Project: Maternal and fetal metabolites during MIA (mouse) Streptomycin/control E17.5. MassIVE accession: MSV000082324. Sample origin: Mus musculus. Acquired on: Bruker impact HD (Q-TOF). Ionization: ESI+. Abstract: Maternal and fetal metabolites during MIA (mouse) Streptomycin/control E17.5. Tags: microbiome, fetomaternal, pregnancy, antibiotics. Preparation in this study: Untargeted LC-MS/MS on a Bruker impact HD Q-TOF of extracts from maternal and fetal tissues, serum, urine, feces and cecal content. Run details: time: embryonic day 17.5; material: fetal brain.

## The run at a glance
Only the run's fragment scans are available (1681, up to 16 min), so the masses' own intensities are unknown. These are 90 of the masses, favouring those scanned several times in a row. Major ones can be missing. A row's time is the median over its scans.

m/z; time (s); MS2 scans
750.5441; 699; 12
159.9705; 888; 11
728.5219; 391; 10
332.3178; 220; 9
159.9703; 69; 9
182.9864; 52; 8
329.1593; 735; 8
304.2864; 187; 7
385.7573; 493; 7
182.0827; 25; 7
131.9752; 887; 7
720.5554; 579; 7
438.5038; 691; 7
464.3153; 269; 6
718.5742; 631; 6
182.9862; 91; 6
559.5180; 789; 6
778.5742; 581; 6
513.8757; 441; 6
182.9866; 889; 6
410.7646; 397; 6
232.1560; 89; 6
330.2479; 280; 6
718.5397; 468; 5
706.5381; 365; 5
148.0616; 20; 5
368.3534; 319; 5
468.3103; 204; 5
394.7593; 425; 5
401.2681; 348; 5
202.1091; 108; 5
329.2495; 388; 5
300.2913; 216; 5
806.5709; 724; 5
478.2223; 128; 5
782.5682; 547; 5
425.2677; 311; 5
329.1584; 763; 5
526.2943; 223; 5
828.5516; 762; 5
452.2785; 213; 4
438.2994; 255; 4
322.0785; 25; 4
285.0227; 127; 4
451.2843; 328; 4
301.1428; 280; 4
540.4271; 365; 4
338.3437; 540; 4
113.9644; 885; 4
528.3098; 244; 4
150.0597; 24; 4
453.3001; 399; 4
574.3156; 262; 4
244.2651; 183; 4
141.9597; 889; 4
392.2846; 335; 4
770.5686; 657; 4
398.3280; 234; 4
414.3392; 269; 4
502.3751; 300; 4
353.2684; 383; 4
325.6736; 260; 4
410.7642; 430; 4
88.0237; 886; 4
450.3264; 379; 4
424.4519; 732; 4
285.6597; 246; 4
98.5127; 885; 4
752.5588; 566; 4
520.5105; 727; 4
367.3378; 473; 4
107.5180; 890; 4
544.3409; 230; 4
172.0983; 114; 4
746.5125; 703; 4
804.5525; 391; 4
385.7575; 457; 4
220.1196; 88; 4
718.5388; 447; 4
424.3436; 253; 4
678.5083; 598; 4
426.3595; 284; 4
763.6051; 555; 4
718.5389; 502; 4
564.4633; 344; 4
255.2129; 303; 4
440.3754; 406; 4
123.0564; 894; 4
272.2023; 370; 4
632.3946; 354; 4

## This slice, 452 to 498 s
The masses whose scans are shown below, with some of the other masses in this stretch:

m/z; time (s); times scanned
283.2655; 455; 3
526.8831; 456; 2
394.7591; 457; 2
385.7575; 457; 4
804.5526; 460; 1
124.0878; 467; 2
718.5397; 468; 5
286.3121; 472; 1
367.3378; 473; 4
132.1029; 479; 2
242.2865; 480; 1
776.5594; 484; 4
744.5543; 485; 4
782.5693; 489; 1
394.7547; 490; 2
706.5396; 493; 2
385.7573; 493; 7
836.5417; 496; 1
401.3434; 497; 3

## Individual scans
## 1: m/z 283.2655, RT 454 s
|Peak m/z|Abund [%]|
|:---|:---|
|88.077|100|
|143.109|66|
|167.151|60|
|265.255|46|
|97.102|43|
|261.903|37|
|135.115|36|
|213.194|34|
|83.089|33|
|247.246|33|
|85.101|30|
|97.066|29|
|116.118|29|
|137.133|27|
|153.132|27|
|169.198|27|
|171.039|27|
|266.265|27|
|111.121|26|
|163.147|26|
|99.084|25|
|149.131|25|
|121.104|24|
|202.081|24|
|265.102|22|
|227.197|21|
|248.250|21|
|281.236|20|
Best ion formula, uncertain: C18H35O2+. Some main peaks are unassigned, so the spectrum may be mixed.

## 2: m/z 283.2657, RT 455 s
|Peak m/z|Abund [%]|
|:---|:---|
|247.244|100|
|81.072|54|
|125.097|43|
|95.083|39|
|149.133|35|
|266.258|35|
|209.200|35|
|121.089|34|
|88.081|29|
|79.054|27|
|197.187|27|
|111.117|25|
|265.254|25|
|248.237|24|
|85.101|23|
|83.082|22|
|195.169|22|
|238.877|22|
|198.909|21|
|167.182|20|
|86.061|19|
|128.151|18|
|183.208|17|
Best ion formula, uncertain: C18H35O2+. Some main peaks are unassigned, so the spectrum may be mixed.

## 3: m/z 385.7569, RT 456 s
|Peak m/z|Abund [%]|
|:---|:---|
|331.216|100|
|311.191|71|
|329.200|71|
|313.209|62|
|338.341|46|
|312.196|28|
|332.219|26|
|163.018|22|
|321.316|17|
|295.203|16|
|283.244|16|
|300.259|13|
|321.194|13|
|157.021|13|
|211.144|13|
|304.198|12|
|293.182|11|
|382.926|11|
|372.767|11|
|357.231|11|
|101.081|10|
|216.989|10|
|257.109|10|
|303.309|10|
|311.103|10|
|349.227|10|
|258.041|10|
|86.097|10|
Fragments with one fitting formula: 101.081 C3H9N4+, 86.097 C5H12N+.

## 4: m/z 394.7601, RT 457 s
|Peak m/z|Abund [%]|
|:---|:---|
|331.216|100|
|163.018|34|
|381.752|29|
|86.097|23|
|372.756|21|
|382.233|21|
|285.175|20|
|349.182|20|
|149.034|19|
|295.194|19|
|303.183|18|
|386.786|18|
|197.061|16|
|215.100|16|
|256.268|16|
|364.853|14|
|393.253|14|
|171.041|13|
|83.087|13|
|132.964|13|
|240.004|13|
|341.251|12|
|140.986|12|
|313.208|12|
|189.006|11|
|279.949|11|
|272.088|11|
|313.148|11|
Fragments with one fitting formula: 86.097 C5H12N+, 83.087 C6H11+. Possible markers: 86.097 (leucine or isoleucine immonium).

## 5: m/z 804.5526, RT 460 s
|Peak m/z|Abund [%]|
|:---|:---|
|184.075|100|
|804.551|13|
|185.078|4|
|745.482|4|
Likely the lipid PC 38:7 (C46H78NO8P, [M+H]+). This scan alone may not settle the call. Confidence 0.81.

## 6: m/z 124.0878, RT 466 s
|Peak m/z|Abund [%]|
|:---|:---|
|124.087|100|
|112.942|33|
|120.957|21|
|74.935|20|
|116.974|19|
Best ion formula, uncertain: C6H10N3+. This scan alone may not settle the call.

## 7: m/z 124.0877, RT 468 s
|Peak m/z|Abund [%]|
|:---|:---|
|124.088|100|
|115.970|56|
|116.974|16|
Best ion formula, uncertain: C6H10N3+. This scan alone may not settle the call.

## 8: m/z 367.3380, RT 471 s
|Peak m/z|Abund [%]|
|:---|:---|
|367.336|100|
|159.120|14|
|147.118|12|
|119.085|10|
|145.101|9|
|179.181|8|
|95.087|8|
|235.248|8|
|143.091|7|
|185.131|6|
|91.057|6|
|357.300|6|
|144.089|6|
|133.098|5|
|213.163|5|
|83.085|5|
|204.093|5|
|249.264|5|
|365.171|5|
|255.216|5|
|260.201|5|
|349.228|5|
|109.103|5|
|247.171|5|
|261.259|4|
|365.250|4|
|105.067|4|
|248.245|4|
Best ion formula, uncertain: C27H43+.

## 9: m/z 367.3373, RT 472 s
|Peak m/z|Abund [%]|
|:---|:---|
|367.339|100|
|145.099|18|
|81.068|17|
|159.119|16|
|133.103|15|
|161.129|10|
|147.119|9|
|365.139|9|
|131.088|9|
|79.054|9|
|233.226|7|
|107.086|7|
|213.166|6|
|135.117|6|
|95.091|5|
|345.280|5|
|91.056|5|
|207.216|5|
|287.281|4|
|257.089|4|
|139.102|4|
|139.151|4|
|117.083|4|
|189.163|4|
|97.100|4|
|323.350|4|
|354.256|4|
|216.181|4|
Best ion formula, uncertain: C27H43+.

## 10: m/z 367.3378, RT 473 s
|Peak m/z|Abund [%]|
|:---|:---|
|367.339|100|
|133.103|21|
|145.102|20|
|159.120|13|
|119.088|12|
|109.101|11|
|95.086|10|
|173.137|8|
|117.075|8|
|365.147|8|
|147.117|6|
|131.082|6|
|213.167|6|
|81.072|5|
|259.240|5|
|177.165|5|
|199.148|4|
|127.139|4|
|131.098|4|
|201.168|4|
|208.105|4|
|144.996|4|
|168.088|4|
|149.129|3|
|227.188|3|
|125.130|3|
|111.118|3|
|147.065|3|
Composition C27H43+; not identified further.

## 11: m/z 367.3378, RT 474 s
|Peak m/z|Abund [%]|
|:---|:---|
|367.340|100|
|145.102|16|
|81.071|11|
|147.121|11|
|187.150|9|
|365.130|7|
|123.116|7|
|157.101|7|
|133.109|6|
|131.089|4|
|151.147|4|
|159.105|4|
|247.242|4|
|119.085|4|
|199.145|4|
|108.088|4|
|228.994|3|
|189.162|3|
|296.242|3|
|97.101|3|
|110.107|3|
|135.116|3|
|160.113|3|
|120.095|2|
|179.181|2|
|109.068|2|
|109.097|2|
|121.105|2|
Best ion formula, uncertain: C27H43+.

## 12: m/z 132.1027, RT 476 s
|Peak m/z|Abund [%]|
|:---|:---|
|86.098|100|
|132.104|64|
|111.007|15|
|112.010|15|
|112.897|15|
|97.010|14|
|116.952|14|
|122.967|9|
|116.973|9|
Neutral losses: CH2O2 to 86.098. Fragments with one fitting formula: 86.098 C5H12N+. Possible markers: 86.098 (leucine or isoleucine immonium). Formula candidates: C6H14NO2+ 0.29.

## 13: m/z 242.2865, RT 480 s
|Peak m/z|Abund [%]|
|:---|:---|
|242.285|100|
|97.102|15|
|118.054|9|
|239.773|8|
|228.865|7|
Best ion formula, uncertain: C16H36N+.

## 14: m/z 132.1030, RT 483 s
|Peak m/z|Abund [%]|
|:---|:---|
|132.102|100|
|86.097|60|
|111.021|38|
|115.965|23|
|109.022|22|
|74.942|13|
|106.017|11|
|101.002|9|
C6H14NO2+; most likely C6H13NO2 as [M+H]+. No structure assigned.

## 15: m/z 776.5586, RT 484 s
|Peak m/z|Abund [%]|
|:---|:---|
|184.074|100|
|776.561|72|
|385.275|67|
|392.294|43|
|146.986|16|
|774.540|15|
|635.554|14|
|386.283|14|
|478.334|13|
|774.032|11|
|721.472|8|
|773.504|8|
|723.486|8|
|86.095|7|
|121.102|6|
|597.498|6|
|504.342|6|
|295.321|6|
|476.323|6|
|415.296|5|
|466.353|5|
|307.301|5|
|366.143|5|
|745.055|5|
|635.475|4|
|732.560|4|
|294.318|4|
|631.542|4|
Best ion formula, uncertain: C45H79NO7P+. Confidence 0.89. Class: Glycerophospholipids.
Peaks:
121.102 = C9H13+
146.986 = C4H4O4P+
184.074 = C5H15NO4P+
294.318 = C20H40N+
307.301 = C21H39O+
478.334 = C24H49NO6P+
635.554 = C40H76O3P+
776.561 = C45H79NO7P+ (precursor)

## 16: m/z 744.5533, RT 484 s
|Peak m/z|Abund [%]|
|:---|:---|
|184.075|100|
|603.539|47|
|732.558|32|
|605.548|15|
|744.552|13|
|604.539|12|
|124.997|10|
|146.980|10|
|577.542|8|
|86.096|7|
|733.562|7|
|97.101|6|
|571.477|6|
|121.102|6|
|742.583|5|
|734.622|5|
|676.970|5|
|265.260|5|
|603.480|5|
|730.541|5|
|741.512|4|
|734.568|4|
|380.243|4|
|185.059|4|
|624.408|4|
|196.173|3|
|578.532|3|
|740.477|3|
Composition C41H79NO8P+; not identified further. Confidence 1.00. Class: Glycerophospholipids.
Peaks:
86.096 = C5H12N+
97.101 = C7H13+
121.102 = C9H13+
184.075 = C5H15NO4P+
380.243 = C21H34NO5+
603.480 = C34H68O6P+
603.539 = C39H71O4+
730.541 = C40H77NO8P+ (CH2 lost)
744.552 = C41H79NO8P+ (precursor)

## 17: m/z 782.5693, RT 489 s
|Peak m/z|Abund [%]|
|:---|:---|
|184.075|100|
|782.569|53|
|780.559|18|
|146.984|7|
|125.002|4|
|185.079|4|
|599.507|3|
Best ion formula, uncertain: C44H81NO8P+. Confidence 0.70. Class: Glycerophospholipids.
Peaks:
125.002 = C2H6O4P+
146.984 = C4H4O4P+
782.569 = C44H81NO8P+ (precursor)

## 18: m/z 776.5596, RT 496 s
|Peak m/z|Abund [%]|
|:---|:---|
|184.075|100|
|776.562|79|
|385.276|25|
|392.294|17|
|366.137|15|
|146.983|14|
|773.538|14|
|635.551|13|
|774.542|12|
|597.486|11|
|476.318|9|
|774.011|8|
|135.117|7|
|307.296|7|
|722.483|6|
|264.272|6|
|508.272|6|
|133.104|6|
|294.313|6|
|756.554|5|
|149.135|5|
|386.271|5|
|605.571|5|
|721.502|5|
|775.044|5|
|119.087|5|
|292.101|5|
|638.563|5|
Best ion formula, uncertain: C45H79NO7P+. Confidence 0.75. Class: Glycerophospholipids.
Peaks:
119.087 = C9H11+
135.117 = C10H15+
184.075 = C5H15NO4P+
264.272 = C18H34N+
476.318 = C24H47NO6P+
605.571 = C43H73O+
776.562 = C45H79NO7P+ (precursor)

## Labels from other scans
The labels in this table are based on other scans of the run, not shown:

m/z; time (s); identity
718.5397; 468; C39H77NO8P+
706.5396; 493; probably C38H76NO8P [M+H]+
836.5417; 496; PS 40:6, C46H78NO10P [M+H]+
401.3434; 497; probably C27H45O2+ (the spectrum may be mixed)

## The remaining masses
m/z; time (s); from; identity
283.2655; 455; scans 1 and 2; tentatively C18H35O2+ (the spectrum may be mixed)
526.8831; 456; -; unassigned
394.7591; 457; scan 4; unassigned
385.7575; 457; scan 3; unassigned
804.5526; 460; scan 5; likely PC 38:7, C46H78NO8P [M+H]+
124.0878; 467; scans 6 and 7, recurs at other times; tentatively C6H10N3+ (perhaps background, or a peak's tail)
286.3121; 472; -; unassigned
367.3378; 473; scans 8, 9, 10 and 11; tentatively C27H43+
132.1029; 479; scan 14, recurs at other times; probably C6H13NO2 [M+H]+ (perhaps background, or a peak's tail)
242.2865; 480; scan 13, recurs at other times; tentatively C16H36N+ (perhaps background, or a peak's tail)
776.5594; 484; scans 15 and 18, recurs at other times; tentatively C45H79NO7P+ (perhaps background, or a peak's tail)
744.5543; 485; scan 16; C41H79NO8P+
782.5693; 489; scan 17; tentatively C44H81NO8P+
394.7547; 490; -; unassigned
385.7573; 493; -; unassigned